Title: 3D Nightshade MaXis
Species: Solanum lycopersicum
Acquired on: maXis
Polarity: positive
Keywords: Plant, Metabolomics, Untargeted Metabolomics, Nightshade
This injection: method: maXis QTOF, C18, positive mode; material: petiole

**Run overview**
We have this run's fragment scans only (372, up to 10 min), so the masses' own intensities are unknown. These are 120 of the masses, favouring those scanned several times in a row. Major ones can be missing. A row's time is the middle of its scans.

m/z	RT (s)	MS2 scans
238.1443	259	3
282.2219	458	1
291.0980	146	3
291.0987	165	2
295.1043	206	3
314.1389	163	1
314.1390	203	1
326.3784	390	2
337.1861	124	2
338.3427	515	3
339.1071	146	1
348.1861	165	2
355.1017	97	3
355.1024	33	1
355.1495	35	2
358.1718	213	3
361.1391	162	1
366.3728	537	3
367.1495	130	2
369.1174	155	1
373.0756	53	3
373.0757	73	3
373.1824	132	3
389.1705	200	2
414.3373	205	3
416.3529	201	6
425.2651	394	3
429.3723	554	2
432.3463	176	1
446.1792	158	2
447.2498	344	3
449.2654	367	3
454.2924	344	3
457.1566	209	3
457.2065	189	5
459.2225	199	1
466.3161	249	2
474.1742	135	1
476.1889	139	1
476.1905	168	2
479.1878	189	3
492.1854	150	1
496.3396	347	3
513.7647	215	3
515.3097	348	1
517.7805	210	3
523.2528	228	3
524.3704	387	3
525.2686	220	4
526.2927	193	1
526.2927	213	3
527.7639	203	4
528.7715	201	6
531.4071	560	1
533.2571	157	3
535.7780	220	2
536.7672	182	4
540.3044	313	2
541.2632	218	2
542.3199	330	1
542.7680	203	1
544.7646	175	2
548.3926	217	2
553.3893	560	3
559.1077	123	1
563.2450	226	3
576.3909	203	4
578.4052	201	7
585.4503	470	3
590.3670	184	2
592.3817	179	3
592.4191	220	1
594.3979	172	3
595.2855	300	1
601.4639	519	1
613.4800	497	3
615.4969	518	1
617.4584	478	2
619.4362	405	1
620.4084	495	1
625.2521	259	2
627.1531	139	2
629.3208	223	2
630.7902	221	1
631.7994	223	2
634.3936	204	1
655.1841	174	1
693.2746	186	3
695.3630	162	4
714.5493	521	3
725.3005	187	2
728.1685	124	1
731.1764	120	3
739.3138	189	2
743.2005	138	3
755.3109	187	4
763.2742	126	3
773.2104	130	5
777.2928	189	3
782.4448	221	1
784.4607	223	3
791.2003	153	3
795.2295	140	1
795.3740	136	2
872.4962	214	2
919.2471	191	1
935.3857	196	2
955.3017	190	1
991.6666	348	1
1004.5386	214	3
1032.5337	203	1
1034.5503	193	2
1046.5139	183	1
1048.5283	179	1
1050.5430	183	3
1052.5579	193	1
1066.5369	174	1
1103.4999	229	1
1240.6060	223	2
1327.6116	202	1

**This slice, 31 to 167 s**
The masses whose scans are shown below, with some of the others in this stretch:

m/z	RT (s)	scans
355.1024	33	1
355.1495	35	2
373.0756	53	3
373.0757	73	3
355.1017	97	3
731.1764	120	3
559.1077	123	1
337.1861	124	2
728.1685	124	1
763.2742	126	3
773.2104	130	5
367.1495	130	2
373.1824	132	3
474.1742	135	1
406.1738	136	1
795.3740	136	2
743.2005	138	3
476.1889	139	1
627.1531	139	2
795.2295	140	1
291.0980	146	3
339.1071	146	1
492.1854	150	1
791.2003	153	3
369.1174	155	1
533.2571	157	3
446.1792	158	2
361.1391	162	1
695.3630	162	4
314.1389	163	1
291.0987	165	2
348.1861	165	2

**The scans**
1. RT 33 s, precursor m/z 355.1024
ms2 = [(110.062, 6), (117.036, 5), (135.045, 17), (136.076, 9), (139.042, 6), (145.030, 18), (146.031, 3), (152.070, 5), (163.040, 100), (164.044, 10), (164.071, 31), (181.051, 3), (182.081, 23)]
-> Tentatively Chlorogenic Acid, O=C(C=Cc1ccc(O)c(O)c1)OC1CC(O)(C(=O)O)CC(O)C1O (C16H18O9, [M+H]+). (p = 0.57). Class: Cinnamic acids and derivatives.
Annotated peaks: 163.040 = C9H7O3+; 145.030 = C9H5O2+; 135.045 = C8H7O2+
Candidates for C16H18O9 [M+H]+, with the chance of each: Chlorogenic Acid, O=C(C=Cc1ccc(O)c(O)c1)OC1CC(O)(C(=O)O)CC(O)C1O: 0.57; 1-Caffeoylquinic acid, O=C(C=Cc1ccc(O)c(O)c1)OC1(C(=O)O)CC(O)C(O)C(O)C1: 0.18; Cryptochlorogenic acid, O=C(C=Cc1ccc(O)c(O)c1)OC1C(O)CC(O)(C(=O)O)CC1O: 0.06; something else: 0.19

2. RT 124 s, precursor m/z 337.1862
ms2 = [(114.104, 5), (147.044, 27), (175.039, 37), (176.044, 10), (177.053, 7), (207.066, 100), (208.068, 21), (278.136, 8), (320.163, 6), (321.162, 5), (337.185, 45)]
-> Tentatively Sinapoylagmatine, COc1cc(C=CC(=O)NCCCCN=C(N)N)cc(OC)c1O (C16H24N4O4, [M+H]+). (p = 0.65). Class: Cinnamic acids and derivatives.
Annotated peaks: 320.163 = C16H22N3O4+ loss of NH3; 207.066 = C11H11O4+; 175.039 = C10H7O3+; 147.044 = C9H7O2+; 114.104 = C5H12N3+
Candidates for C16H24N4O4 [M+H]+, with the chance of each: Sinapoylagmatine, COc1cc(C=CC(=O)NCCCCN=C(N)N)cc(OC)c1O: 0.65; something else: 0.35

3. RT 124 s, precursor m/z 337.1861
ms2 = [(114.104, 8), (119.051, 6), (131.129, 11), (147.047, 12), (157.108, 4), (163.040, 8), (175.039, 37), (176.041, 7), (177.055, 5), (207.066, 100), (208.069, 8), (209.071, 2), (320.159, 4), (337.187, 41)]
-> Tentatively Sinapoylagmatine, COc1cc(C=CC(=O)NCCCCN=C(N)N)cc(OC)c1O (C16H24N4O4, [M+H]+). (p = 0.65). Class: Cinnamic acids and derivatives.
Annotated peaks: 337.187 = C16H25N4O4+ (precursor); 177.055 = C10H9O3+; 163.040 = C9H7O3+; 119.051 = C8H7O+; 114.104 = C5H12N3+
Candidates for C16H24N4O4 [M+H]+, with the chance of each: Sinapoylagmatine, COc1cc(C=CC(=O)NCCCCN=C(N)N)cc(OC)c1O: 0.65; something else: 0.35

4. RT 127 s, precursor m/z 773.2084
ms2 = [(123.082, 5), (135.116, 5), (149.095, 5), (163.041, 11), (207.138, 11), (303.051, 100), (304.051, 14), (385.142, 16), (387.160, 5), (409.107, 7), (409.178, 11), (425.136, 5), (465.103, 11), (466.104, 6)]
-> [M+H]+ of C33H40O21; a weak lead is CC1OC(OCC2OC(Oc3cc(O)c4c(=O)c(OC5OC(CO)C(O)C(O)C5O)c(-c5ccc(O)c(O)c5)oc4c3)C(O)C(O)C2O)C(O)C(O)C1O or something close to it. (p = 0.52). Class: Flavonoids.
Annotated peaks: 465.103 = C21H21O12+; 387.160 = C25H23O4+; 303.051 = C15H11O7+; 207.138 = C13H19O2+; 163.041 = C9H7O3+; 123.082 = C8H11O+

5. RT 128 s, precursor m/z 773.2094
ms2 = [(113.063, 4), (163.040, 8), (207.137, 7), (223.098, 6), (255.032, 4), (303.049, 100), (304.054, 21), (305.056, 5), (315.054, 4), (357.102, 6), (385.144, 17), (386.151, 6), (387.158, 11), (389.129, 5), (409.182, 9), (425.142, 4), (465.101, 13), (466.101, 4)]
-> Composition C33H41O21+; not identified further.

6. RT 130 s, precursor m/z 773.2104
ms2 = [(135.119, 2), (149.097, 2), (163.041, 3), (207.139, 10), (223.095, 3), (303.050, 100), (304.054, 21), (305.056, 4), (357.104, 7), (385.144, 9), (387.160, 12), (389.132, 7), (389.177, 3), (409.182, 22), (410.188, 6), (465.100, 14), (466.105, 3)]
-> [M+H]+ of C33H40O21; a weak lead is CC1OC(OCC2OC(Oc3cc(O)c4c(=O)c(OC5OC(CO)C(O)C(O)C5O)c(-c5ccc(O)c(O)c5)oc4c3)C(O)C(O)C2O)C(O)C(O)C1O or something close to it. (p = 0.52). Class: Flavonoids.
Annotated peaks: 409.182 = C28H25O3+; 389.132 = C13H25O13+; 387.160 = C25H23O4+; 385.144 = C25H21O4+; 357.104 = C12H21O12+; 303.050 = C15H11O7+; 207.139 = C13H19O2+

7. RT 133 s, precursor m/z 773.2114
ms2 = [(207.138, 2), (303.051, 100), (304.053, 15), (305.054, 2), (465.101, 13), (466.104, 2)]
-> [M+H]+ of C33H40O21; a weak lead is CC1OC(OCC2OC(Oc3cc(O)c4c(=O)c(OC5OC(CO)C(O)C(O)C5O)c(-c5ccc(O)c(O)c5)oc4c3)C(O)C(O)C2O)C(O)C(O)C1O or something close to it. (p = 0.53). Class: Flavonoids.
Annotated peaks: 303.051 = C15H11O7+

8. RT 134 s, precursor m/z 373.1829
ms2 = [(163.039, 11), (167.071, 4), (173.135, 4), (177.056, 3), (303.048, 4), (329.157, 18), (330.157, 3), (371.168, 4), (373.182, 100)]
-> Formula candidates: C22H29O3S+ 0.29; C16H30NaO8+ 0.18.

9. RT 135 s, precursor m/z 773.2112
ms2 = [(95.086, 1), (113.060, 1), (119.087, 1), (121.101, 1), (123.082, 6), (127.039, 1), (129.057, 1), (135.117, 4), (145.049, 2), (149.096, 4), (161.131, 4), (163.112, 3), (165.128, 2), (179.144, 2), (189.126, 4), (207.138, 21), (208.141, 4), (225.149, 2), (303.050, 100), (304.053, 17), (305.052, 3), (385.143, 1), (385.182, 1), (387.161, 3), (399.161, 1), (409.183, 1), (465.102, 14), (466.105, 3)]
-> [M+H]+ of C33H40O21; a weak lead is CC1OC(OCC2OC(Oc3cc(O)c4c(=O)c(OC5OC(CO)C(O)C(O)C5O)c(-c5ccc(O)c(O)c5)oc4c3)C(O)C(O)C2O)C(O)C(O)C1O or something close to it. (p = 0.53). Class: Flavonoids.
Annotated peaks: 303.050 = C15H11O7+; 207.138 = C13H19O2+; 135.117 = C10H15+; 123.082 = C8H11O+

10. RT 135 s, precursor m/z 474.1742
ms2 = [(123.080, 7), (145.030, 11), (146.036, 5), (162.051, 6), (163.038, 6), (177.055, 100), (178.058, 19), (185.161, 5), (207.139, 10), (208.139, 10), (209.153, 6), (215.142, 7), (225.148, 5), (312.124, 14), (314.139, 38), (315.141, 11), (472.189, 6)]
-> Tentative composition C24H28NO9+. (p = 0.73).
Annotated peaks: 312.124 = C18H18NO4+; 225.148 = C13H21O3+; 207.139 = C13H19O2+; 177.055 = C10H9O3+; 145.030 = C9H5O2+; 123.080 = C8H11O+

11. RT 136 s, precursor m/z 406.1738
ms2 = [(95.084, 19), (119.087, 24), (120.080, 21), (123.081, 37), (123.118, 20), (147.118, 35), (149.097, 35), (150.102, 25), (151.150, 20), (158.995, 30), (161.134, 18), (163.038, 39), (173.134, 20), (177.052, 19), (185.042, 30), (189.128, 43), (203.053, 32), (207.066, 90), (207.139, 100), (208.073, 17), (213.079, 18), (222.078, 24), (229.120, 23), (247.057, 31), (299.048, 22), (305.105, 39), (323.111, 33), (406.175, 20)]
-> Low-mass fragments fit 173.134 C13H17+, 161.134 C12H17+, 151.150 C11H19+, 147.118 C11H15+, 123.118 C9H15+, 119.087 C9H11+.

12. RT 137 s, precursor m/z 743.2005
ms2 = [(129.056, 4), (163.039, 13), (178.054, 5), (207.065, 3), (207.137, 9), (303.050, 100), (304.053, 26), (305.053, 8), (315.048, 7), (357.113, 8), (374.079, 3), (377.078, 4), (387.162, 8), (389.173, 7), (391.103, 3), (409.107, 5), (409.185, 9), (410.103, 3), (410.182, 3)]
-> Composition C32H39O20+; not identified further.

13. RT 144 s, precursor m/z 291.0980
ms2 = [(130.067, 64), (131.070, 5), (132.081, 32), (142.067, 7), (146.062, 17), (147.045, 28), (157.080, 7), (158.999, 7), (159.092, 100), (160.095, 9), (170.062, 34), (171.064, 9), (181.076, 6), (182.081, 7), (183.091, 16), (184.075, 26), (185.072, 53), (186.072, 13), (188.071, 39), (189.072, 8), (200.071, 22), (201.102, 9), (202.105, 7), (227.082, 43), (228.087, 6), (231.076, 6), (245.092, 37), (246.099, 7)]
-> Tentatively Malonyltryptophan, O=C(O)CC(=O)NC(Cc1c[nH]c2ccccc12)C(=O)O (C14H14N2O5, [M+H]+). (p = 0.66). Class: Carboxylic acids and derivatives.
Annotated peaks: 245.092 = C13H13N2O3+ loss of CH2O2; 227.082 = C13H11N2O2+ loss of CH2O2 + H2O; 201.102 = C12H13N2O+ loss of C2H2O4; 200.071 = C12H10NO2+ loss of C2H5NO3; 188.071 = C11H10NO2+; 185.072 = C11H9N2O+; 182.081 = C9H12NO3+; 181.076 = C12H9N2+; 170.062 = C11H8NO+; 159.092 = C10H11N2+; 147.045 = C9H7O2+; 146.062 = C9H8NO+; 142.067 = C10H8N+; 132.081 = C9H10N+; 130.067 = C9H8N+
Candidates for C14H14N2O5 [M+H]+, with the chance of each: Malonyltryptophan, O=C(O)CC(=O)NC(Cc1c[nH]c2ccccc12)C(=O)O: 0.66; something else: 0.34

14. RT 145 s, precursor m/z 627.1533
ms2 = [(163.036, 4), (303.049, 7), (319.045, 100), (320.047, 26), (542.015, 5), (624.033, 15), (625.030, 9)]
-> [M+H]+ of C27H30O17; a weak lead is myricetin-3-rutinoside, CC1OC(OCC2OC(Oc3c(-c4cc(O)c(O)c(O)c4)oc4cc(O)cc(O)c4c3=O)C(O)C(O)C2O)C(O)C(O)C1O or something close to it. (p = 0.65). Class: Flavonoids.
Annotated peaks: 319.045 = C15H11O8+

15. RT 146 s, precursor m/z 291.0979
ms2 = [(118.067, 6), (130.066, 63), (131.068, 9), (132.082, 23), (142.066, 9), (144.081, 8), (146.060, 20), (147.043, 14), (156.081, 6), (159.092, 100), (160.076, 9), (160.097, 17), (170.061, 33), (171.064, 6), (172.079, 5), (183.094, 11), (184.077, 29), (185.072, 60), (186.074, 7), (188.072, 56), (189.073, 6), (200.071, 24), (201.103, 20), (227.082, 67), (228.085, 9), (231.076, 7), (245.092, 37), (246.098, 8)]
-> Tentatively Malonyltryptophan, O=C(O)CC(=O)NC(Cc1c[nH]c2ccccc12)C(=O)O (C14H14N2O5, [M+H]+). (p = 0.67). Class: Carboxylic acids and derivatives.
Annotated peaks: 245.092 = C13H13N2O3+ loss of CH2O2; 227.082 = C13H11N2O2+ loss of CH2O2 + H2O; 201.103 = C12H13N2O+ loss of C2H2O4; 200.071 = C12H10NO2+ loss of C2H5NO3; 188.072 = C11H10NO2+; 185.072 = C11H9N2O+; 184.077 = C12H10NO+; 183.094 = C12H11N2+; 170.061 = C11H8NO+; 160.076 = C10H10NO+; 159.092 = C10H11N2+; 146.060 = C9H8NO+; 144.081 = C10H10N+; 142.066 = C10H8N+; 132.082 = C9H10N+; 130.066 = C9H8N+; 118.067 = C8H8N+
Candidates for C14H14N2O5 [M+H]+, with the chance of each: Malonyltryptophan, O=C(O)CC(=O)NC(Cc1c[nH]c2ccccc12)C(=O)O: 0.67; something else: 0.33

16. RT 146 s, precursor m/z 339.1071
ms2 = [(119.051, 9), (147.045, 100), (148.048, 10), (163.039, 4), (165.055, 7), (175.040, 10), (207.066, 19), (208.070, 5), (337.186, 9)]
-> [M+H]+ of C16H18O8; a weak lead is 4-P-Coumaroylquinic acid, O=C(C=Cc1ccc(O)cc1)OC1C(O)CC(O)(C(=O)O)CC1O or something close to it. This scan alone may not settle the call. (p = 0.53).
Annotated peaks: 207.066 = C11H11O4+; 175.040 = C10H7O3+; 165.055 = C9H9O3+; 147.045 = C9H7O2+; 119.051 = C8H7O+

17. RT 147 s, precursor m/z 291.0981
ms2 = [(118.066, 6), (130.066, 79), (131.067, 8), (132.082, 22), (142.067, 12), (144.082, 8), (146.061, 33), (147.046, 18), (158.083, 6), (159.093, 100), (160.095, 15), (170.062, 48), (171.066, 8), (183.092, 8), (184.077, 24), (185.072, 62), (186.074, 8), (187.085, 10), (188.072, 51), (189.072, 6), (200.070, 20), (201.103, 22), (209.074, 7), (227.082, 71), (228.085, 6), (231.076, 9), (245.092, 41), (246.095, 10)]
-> Tentatively Malonyltryptophan, O=C(O)CC(=O)NC(Cc1c[nH]c2ccccc12)C(=O)O (C14H14N2O5, [M+H]+). (p = 0.67). Class: Carboxylic acids and derivatives.
Annotated peaks: 245.092 = C13H13N2O3+ loss of CH2O2; 227.082 = C13H11N2O2+ loss of CH2O2 + H2O; 201.103 = C12H13N2O+ loss of C2H2O4; 188.072 = C11H10NO2+; 185.072 = C11H9N2O+; 184.077 = C12H10NO+; 183.092 = C12H11N2+; 170.062 = C11H8NO+; 159.093 = C10H11N2+; 147.046 = C9H7O2+; 146.061 = C9H8NO+; 144.082 = C10H10N+; 142.067 = C10H8N+; 132.082 = C9H10N+; 130.066 = C9H8N+; 118.066 = C8H8N+
Candidates for C14H14N2O5 [M+H]+, with the chance of each: Malonyltryptophan, O=C(O)CC(=O)NC(Cc1c[nH]c2ccccc12)C(=O)O: 0.67; something else: 0.33

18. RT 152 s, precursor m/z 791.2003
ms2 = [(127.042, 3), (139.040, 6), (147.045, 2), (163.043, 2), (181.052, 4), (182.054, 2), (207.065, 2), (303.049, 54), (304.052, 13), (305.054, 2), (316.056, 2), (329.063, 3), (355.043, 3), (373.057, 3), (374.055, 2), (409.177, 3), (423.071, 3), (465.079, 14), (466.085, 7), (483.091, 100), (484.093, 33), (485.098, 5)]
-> Tentative composition C36H39O20+.

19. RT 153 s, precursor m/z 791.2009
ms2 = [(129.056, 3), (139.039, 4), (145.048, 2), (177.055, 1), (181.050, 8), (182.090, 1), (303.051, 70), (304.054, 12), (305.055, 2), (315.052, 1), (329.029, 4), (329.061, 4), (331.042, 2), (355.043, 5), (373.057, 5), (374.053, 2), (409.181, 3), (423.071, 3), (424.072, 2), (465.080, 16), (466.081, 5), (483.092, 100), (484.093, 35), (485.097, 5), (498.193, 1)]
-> Tentative composition C36H39O20+.

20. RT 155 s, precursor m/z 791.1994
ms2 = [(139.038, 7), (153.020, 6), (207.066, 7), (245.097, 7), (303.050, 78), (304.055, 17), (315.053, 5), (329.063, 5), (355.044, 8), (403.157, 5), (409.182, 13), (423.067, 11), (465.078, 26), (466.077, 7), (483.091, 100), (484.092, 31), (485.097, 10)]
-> Tentative composition C36H39O20+.

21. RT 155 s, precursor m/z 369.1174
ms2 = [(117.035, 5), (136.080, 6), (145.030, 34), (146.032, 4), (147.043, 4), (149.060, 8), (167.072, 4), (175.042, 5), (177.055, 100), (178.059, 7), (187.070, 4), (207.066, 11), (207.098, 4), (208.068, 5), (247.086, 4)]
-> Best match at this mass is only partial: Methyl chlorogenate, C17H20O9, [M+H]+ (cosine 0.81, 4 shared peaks). Mass differences fit C6H10O5 to 207.066.

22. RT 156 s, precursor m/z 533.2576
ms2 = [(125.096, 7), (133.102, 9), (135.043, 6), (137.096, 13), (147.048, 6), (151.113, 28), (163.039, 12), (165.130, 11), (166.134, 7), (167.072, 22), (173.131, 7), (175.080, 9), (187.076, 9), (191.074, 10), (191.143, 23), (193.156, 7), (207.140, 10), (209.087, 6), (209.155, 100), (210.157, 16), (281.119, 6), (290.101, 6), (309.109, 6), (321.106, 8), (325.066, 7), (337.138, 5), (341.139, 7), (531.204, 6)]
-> Likely formula C25H40O12 ([M+H]+, ion C25H41O12+). (p = 0.77).
Annotated peaks: 321.106 = C9H21O12+; 281.119 = C18H17O3+; 209.155 = C13H21O2+; 207.140 = C13H19O2+; 191.143 = C13H19O+; 187.076 = C12H11O2+; 167.072 = C9H11O3+; 165.130 = C11H17O+; 151.113 = C10H15O+; 137.096 = C9H13O+; 133.102 = C10H13+
Candidates for C25H40O12 [M+H]+, with the chance of each: CC1=CC(=O)CC(C)(C)C1C=CC(C)OC1OC(CO)C(O)C(O)C1OC1OC(CO)C(O)C(O)C1O: 0.07; CC1=CC(=O)CC(C)(C)C1C=CC(C)OC1OC(COC2OC(CO)C(O)C(O)C2O)C(O)C(O)C1O: 0.04; something else: 0.89

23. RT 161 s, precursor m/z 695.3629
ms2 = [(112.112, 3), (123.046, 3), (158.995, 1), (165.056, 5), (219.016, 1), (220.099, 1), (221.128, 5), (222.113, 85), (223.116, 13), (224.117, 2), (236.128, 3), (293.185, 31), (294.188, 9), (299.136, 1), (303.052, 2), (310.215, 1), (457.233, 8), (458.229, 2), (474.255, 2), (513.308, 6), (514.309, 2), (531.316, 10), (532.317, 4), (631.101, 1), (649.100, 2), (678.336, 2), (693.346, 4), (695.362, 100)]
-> Formula candidates: C41H51N4O4S+ 0.09.

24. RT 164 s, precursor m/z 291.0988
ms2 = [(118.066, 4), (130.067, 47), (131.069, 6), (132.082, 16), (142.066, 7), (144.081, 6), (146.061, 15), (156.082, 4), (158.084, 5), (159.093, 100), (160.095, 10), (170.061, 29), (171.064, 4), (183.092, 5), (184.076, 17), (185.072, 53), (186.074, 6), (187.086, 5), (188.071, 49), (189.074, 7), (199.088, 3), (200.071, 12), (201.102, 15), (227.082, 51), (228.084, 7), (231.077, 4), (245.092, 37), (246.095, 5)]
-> Tentatively Malonyltryptophan, O=C(O)CC(=O)NC(Cc1c[nH]c2ccccc12)C(=O)O (C14H14N2O5, [M+H]+). (p = 0.67). Class: Carboxylic acids and derivatives.
Annotated peaks: 245.092 = C13H13N2O3+ loss of CH2O2; 231.077 = C12H11N2O3+ loss of C2H4O2; 227.082 = C13H11N2O2+ loss of CH2O2 + H2O; 201.102 = C12H13N2O+ loss of C2H2O4; 200.071 = C12H10NO2+ loss of C2H5NO3; 188.071 = C11H10NO2+; 185.072 = C11H9N2O+; 184.076 = C12H10NO+; 183.092 = C12H11N2+; 170.061 = C11H8NO+; 159.093 = C10H11N2+; 156.082 = C11H10N+; 146.061 = C9H8NO+; 144.081 = C10H10N+; 142.066 = C10H8N+; 132.082 = C9H10N+; 130.067 = C9H8N+; 118.066 = C8H8N+
Candidates for C14H14N2O5 [M+H]+, with the chance of each: Malonyltryptophan, O=C(O)CC(=O)NC(Cc1c[nH]c2ccccc12)C(=O)O: 0.67; something else: 0.33

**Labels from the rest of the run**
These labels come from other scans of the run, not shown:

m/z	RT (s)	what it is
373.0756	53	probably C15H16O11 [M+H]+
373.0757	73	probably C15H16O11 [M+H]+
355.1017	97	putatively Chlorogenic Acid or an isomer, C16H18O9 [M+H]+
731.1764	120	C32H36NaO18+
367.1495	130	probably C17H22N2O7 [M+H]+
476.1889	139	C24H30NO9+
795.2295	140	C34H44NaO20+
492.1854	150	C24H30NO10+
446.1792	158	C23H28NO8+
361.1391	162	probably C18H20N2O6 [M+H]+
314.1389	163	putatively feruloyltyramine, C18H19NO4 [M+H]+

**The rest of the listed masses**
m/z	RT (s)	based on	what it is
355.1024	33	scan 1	tentatively Chlorogenic Acid, C16H18O9 [M+H]+
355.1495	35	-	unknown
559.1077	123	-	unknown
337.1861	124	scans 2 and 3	tentatively Sinapoylagmatine, C16H24N4O4 [M+H]+
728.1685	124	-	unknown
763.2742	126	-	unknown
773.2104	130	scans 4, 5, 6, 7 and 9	tentatively CC1OC(OCC2OC(Oc3cc(O)c4c(=O)c(OC5OC(CO)C(O)C(O)C5O)c(-c5ccc(O)c(O)c5)oc4c3)C(O)C(O)C2O)C(O)C(O)C1O or an isomer, C33H40O21 [M+H]+
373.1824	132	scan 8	unknown
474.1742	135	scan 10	tentatively C24H28NO9+
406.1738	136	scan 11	unknown
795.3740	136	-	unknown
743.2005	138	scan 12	probably C32H39O20+
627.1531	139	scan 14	tentatively myricetin-3-rutinoside or an isomer, C27H30O17 [M+H]+
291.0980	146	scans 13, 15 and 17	tentatively Malonyltryptophan, C14H14N2O5 [M+H]+
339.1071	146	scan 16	tentatively 4-P-Coumaroylquinic acid or an isomer, C16H18O8 [M+H]+
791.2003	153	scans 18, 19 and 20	tentatively C36H39O20+
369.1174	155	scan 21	unknown
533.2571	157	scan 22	probably C25H40O12 [M+H]+
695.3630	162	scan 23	unknown
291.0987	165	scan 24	tentatively Malonyltryptophan, C14H14N2O5 [M+H]+
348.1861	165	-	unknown